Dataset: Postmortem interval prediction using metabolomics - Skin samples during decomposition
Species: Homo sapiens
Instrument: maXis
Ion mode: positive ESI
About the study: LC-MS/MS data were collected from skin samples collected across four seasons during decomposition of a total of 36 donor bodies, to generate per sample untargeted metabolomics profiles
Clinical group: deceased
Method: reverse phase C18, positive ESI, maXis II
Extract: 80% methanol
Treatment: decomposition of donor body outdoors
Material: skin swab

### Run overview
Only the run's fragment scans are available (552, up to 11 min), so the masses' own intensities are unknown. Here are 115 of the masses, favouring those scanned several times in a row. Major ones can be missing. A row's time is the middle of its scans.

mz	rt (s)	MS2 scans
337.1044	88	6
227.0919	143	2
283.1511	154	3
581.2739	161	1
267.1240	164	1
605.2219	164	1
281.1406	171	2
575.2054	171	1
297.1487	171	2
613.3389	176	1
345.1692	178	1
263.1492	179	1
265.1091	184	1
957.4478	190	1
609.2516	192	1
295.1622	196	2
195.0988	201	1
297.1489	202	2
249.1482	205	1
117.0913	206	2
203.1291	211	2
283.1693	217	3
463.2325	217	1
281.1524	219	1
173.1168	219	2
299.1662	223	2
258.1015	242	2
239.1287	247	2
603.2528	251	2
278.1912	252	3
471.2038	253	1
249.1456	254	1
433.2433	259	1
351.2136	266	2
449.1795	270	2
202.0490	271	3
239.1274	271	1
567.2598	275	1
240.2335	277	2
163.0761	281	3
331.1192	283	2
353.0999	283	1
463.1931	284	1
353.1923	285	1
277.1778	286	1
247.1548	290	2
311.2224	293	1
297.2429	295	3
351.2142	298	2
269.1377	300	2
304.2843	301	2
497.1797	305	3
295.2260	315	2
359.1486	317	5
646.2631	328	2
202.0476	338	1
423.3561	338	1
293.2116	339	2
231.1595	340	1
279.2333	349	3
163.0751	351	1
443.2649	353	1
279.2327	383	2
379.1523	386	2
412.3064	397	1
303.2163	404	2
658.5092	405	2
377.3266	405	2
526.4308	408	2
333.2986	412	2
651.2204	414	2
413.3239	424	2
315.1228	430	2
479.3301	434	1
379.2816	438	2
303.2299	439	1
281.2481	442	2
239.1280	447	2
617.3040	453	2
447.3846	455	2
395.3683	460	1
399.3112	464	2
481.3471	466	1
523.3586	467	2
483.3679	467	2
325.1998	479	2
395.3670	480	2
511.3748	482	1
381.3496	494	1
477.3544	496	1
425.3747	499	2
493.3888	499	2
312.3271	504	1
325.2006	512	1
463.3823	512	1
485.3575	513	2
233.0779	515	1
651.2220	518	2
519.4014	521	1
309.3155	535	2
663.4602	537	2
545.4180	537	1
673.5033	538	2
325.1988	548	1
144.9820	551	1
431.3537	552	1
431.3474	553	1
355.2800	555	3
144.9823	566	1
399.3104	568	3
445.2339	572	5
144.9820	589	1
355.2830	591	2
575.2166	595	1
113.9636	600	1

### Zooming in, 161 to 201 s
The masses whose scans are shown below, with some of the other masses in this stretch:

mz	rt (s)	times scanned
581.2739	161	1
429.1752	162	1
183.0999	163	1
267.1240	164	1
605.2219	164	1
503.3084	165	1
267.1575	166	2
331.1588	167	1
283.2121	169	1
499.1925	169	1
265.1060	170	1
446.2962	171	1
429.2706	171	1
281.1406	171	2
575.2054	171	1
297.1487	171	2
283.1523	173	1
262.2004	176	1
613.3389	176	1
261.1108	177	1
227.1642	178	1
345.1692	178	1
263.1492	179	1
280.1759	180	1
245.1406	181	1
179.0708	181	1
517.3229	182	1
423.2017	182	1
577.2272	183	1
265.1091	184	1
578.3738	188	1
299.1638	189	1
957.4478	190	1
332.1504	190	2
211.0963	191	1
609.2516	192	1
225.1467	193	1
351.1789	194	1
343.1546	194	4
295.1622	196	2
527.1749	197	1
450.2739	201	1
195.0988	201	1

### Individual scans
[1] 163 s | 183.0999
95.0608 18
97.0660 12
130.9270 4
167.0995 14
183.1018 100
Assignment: Tentative composition C10H15O3+. This scan alone may not settle the call.

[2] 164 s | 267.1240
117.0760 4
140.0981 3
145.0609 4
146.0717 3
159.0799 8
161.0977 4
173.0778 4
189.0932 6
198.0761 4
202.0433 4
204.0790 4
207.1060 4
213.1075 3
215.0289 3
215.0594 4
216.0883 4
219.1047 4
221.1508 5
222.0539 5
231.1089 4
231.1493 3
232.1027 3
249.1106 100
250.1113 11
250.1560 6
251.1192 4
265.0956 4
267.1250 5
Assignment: Tentative composition C14H19O5+. This scan alone may not settle the call. Confidence 0.77.
Annotated peaks:
- m/z 267.1250 C14H19O5+ (precursor)
- m/z 249.1106 C14H17O4+ (loss of H2O)
- m/z 189.0932 C12H13O2+ (loss of C2H6O3)
- m/z 159.0799 C11H11O+

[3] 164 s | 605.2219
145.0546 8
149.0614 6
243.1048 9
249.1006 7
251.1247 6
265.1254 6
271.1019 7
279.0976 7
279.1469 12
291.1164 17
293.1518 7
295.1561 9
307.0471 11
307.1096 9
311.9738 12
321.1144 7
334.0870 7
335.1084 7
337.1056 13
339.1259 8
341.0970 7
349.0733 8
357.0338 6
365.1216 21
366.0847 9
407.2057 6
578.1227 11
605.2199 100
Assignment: [M+Na]+ of C28H38O13; a weak lead is Lyoniresinol 9'-glucoside, COc1cc(C2c3c(cc(OC)c(O)c3OC)CC(CO)C2COC2OC(CO)C(O)C(O)C2O)cc(OC)c1O or something close to it. This scan alone may not settle the call. Confidence 0.50.
Annotated peaks:
- m/z 605.2199 C28H38NaO13+ (precursor)
- m/z 341.0970 C17H18NaO6+
- m/z 337.1056 C18H18NaO5+
- m/z 335.1084 C15H20NaO7+
- m/z 307.0471 C14H11O8+
- m/z 295.1561 C16H23O5+
- m/z 279.1469 C12H23O7+
- m/z 279.0976 C16H16NaO3+
- m/z 271.1019 C9H19O9+
- m/z 251.1247 C12H20NaO4+
- m/z 149.0614 C9H9O2+

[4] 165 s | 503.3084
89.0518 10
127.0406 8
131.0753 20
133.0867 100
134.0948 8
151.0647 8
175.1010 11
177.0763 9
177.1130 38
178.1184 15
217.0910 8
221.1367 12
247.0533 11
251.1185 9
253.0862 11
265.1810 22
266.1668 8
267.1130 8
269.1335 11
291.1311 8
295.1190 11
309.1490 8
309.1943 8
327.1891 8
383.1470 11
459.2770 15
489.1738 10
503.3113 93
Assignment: Likely undecaethylene glycol, OCCOCCOCCOCCOCCOCCOCCOCCOCCOCCOCCO (C22H46O12, [M+H]+). Confidence 0.85.
Structure candidates for C22H46O12 [M+H]+, most likely first:
- undecaethylene glycol, OCCOCCOCCOCCOCCOCCOCCOCCOCCOCCOCCO, p=0.85
- not listed, p=0.15
Annotated peaks:
- m/z 503.3113 C22H47O12+ (precursor)
- m/z 459.2770 C20H43O11+ (loss of C2H4O)
- m/z 309.1943 C14H29O7+
- m/z 265.1810 C16H25O3+
- m/z 221.1367 C10H21O5+
- m/z 177.1130 C8H17O4+
- m/z 177.0763 C7H13O5+
- m/z 133.0867 C6H13O3+
- m/z 127.0406 C6H7O3+

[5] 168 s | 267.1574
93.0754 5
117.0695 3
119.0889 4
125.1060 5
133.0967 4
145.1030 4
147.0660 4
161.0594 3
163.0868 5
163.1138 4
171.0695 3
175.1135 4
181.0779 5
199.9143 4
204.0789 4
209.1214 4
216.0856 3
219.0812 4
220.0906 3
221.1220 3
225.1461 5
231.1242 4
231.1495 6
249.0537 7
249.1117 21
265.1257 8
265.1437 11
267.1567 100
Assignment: Ion formula C13H24NaO4+; adduct and structure open. This scan alone may not settle the call.

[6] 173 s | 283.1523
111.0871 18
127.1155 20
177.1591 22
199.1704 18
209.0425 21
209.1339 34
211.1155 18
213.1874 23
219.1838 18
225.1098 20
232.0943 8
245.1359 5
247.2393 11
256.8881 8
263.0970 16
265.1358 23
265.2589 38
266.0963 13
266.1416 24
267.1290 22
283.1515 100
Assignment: Tentative composition C15H23O5+. This scan alone may not settle the call. Much of the strong signal is not assigned to this ion.

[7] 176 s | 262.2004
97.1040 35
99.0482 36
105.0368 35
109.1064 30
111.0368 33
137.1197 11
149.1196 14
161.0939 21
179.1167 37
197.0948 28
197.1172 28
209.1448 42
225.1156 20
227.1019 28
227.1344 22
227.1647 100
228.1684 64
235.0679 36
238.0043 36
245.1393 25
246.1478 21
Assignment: Ion formula C13H28NO4+; adduct and structure open. This scan alone may not settle the call.

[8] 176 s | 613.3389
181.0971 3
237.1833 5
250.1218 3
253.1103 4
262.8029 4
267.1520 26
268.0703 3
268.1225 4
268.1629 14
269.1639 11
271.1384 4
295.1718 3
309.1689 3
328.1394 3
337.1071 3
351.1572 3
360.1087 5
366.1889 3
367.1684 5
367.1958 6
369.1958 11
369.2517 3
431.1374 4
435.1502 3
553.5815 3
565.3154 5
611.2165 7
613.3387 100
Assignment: Tentative composition C26H54NaO14+. Another ion of the same compound would help confirm this.

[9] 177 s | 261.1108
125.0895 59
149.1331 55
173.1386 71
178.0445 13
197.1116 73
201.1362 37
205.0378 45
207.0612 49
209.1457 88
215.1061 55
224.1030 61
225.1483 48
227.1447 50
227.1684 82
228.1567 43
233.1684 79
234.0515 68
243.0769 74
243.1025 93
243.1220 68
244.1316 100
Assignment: Tentative composition C13H18NaO4+. Another ion of the same compound would help confirm this. Much of the strong signal is not assigned to this ion.

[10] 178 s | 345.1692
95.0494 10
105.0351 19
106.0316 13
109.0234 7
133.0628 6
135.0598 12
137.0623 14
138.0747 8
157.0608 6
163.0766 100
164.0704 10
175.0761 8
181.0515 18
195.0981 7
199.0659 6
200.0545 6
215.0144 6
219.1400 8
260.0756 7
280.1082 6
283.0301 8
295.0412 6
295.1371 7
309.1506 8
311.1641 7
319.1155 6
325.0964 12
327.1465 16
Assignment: C20H25O5+; most likely C20H24O5 as [M+H]+. No structure assigned. Confidence 0.77.
Annotated peaks:
- m/z 309.1506 C20H21O3+ (loss of 2 H2O)
- m/z 219.1400 C14H19O2+
- m/z 181.0515 C9H9O4+
- m/z 175.0761 C11H11O2+
- m/z 163.0766 C10H11O2+
- m/z 105.0351 C7H5O+
- m/z 95.0494 C6H7O+

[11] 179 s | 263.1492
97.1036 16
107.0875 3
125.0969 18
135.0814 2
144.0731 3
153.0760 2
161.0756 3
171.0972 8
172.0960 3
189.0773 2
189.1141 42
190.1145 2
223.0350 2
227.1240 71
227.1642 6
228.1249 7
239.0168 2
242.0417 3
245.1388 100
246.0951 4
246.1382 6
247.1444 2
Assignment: C12H23O6+; most likely C12H22O6 as [M+H]+. No structure assigned. Confidence 0.93. Likely class: Hydroxy acids and derivatives. This scan alone may not settle the call.
Annotated peaks:
- m/z 245.1388 C12H21O5+ (loss of H2O)
- m/z 189.1141 C9H17O4+ (loss of C3H6O2)
- m/z 125.0969 C8H13O+

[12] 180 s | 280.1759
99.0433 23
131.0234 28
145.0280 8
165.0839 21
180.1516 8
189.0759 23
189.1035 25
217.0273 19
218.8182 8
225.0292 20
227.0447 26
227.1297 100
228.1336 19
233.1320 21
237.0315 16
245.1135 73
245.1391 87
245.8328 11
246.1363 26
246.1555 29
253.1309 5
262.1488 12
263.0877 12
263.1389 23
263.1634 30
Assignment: Ion formula C12H26NO6+; adduct and structure open. This scan alone may not settle the call.

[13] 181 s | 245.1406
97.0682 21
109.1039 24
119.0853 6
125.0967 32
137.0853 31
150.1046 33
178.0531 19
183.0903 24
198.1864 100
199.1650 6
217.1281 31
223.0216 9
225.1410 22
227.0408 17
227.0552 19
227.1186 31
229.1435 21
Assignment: Tentative composition C12H21O5+. This scan alone may not settle the call. Much of the strong signal is not assigned to this ion.

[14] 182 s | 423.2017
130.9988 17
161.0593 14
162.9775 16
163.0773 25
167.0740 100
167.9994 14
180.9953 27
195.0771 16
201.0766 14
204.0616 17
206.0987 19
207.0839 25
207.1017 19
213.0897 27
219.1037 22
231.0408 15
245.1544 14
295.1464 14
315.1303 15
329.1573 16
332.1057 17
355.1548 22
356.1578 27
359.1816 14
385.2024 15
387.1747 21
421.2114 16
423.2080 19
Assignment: Ion formula C22H31O8+; adduct and structure open. This scan alone may not settle the call. Much of the strong signal is not assigned to this ion.

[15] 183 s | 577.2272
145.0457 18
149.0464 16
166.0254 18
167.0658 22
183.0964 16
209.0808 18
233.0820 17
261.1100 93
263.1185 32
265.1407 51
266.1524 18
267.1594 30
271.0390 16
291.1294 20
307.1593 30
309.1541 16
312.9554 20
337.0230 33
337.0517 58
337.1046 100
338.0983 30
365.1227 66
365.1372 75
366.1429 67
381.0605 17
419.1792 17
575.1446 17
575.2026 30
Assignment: Tentative composition C27H38NaO12+. Another ion of the same compound would help confirm this. Confidence 0.63.
Annotated peaks:
- m/z 365.1372 C20H22NaO5+
- m/z 337.1046 C18H18NaO5+
- m/z 337.0517 C13H14NaO9+
- m/z 337.0230 C14H9O10+
- m/z 309.1541 C13H25O8+
- m/z 233.0820 C13H13O4+
- m/z 145.0457 C4H10NaO4+

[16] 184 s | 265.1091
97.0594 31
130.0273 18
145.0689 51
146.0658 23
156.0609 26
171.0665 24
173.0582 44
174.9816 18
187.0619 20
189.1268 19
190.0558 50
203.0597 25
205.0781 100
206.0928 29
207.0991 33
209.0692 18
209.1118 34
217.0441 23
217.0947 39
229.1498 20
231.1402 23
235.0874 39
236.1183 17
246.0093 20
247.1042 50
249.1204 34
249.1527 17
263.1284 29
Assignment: Tentative composition C14H17O5+. This scan alone may not settle the call. Much of the strong signal is not assigned to this ion.

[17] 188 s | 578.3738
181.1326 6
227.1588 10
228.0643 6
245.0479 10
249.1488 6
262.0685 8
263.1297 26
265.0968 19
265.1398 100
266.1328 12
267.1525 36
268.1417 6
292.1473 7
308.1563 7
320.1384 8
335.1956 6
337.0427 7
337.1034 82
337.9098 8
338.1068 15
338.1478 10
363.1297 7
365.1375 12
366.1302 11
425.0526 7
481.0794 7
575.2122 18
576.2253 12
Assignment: Formula candidates: C31H52N3O7+, score 0.09.

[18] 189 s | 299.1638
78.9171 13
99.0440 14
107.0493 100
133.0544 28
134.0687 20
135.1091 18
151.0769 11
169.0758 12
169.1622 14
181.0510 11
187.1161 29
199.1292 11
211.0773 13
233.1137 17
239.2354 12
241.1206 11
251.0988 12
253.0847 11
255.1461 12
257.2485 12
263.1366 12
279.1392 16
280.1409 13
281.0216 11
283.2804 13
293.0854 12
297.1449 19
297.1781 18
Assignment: Tentative composition C19H23O3+. Much of the strong signal is not assigned to this ion.

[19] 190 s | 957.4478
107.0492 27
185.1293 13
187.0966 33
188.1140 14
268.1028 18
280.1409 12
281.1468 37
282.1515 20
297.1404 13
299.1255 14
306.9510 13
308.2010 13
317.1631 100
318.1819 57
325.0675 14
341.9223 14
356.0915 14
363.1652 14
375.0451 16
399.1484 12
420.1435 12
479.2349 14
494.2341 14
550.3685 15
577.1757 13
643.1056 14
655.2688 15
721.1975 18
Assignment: Ion formula C50H69O18+; adduct and structure open. This scan alone may not settle the call. Confidence 0.92.
Structure candidates for C25H34O9 [2M+H]+, most likely first:
- OCC1OC(OC(CCc2ccc(O)cc2)CC(O)CCc2ccc(O)cc2)C(O)C(O)C1O, p=0.25
- not listed, p=0.75
Annotated peaks:
- m/z 721.1975 C33H37O18+
- m/z 655.2688 C35H43O12+
- m/z 363.1652 C16H27O9+
- m/z 317.1631 C15H25O7+
- m/z 299.1255 C18H19O4+
- m/z 187.0966 C9H15O4+
- m/z 107.0492 C7H7O+

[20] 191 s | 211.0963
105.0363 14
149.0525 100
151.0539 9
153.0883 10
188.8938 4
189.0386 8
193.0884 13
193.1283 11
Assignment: Tentative composition C11H15O4+. This scan alone may not settle the call. Much of the strong signal is not assigned to this ion.

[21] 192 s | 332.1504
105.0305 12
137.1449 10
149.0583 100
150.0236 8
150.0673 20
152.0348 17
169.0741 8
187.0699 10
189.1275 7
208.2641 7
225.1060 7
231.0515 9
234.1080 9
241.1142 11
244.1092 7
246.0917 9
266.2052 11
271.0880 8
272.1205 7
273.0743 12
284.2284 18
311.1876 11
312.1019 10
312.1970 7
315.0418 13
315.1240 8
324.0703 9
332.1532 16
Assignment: Likely Diethylene glycol dibenzoate, O=C(OCCOCCOC(=O)c1ccccc1)c1ccccc1 (C18H18O5, [M+NH4]+). This scan alone may not settle the call. Confidence 0.73.
Structure candidates for C18H18O5 [M+NH4]+, most likely first:
- Diethylene glycol dibenzoate, O=C(OCCOCCOC(=O)c1ccccc1)c1ccccc1, p=0.73
- not listed, p=0.27
Annotated peaks:
- m/z 332.1532 C18H22NO5+ (precursor)
- m/z 315.1240 C18H19O5+ (loss of NH3)
- m/z 273.0743 C15H13O5+ (loss of C3H9N)
- m/z 246.0917 C17H12NO+
- m/z 189.1275 C13H17O+
- m/z 152.0348 C7H6NO3+
- m/z 149.0583 C9H9O2+

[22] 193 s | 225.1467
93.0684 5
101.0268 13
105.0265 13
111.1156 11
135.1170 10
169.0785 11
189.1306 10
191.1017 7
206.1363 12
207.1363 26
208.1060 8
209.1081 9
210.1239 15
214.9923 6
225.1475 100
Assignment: Tentative composition C13H21O3+. This scan alone may not settle the call.

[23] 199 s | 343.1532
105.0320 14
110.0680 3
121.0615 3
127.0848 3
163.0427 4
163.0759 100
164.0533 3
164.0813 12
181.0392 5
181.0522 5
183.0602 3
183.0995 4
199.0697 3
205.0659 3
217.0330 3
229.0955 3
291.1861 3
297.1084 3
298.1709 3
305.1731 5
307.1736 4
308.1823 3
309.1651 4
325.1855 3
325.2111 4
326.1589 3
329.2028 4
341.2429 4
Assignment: Tentatively Di(propylene glycol) dibenzoate, CC(COCC(C)OC(=O)c1ccccc1)OC(=O)c1ccccc1 (C20H22O5, [M+H]+). Confidence 0.54.
Structure candidates for C20H22O5 [M+H]+, most likely first:
- Di(propylene glycol) dibenzoate, CC(COCC(C)OC(=O)c1ccccc1)OC(=O)c1ccccc1, p=0.54
- 2-(2-benzoyloxypropoxy)propyl benzoate, CC(COC(=O)c1ccccc1)OCC(C)OC(=O)c1ccccc1, p=0.04
- not listed, p=0.42
Annotated peaks:
- m/z 163.0759 C10H11O2+
- m/z 105.0320 C7H5O+

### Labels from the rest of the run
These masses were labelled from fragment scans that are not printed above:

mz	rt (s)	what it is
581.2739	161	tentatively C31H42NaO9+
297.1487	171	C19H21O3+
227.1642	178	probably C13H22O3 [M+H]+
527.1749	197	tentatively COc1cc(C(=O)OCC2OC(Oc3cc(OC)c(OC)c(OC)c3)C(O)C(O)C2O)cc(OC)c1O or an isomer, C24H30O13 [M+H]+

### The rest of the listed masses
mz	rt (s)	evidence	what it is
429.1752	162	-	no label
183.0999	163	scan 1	tentatively C10H15O3+
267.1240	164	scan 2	tentatively C14H19O5+
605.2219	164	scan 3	tentatively Lyoniresinol 9'-glucoside or an isomer, C28H38O13 [M+Na]+
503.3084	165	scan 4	likely undecaethylene glycol, C22H46O12 [M+H]+, usually a lab contaminant
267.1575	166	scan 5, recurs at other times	probably C13H24NaO4+ (perhaps background, or a peak's tail)
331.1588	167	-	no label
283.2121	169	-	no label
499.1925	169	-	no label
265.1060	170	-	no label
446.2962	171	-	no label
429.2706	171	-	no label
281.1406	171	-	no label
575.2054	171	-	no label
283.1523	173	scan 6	tentatively C15H23O5+ (the spectrum may be mixed)
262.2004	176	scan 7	probably C13H28NO4+
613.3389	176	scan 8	tentatively C26H54NaO14+
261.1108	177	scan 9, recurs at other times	tentatively C13H18NaO4+ (the spectrum may be mixed) (perhaps background, or a peak's tail)
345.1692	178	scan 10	probably C20H24O5 [M+H]+
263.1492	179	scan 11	probably C12H22O6 [M+H]+
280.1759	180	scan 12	probably C12H26NO6+
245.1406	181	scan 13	tentatively C12H21O5+ (the spectrum may be mixed)
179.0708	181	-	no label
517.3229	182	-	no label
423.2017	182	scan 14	probably C22H31O8+ (the spectrum may be mixed)
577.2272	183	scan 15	tentatively C27H38NaO12+
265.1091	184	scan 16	tentatively C14H17O5+ (the spectrum may be mixed)
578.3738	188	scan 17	no label
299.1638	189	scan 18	tentatively C19H23O3+ (the spectrum may be mixed)
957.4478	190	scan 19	probably C50H69O18+
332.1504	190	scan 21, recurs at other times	likely Diethylene glycol dibenzoate, C18H18O5 [M+NH4]+, usually a lab contaminant (perhaps background, or a peak's tail)
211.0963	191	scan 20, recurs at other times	tentatively C11H15O4+ (the spectrum may be mixed) (perhaps background, or a peak's tail)
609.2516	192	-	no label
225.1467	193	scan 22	tentatively C13H21O3+
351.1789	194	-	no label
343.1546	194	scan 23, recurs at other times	tentatively Di(propylene glycol) dibenzoate, C20H22O5 [M+H]+, usually a lab contaminant (perhaps background, or a peak's tail)
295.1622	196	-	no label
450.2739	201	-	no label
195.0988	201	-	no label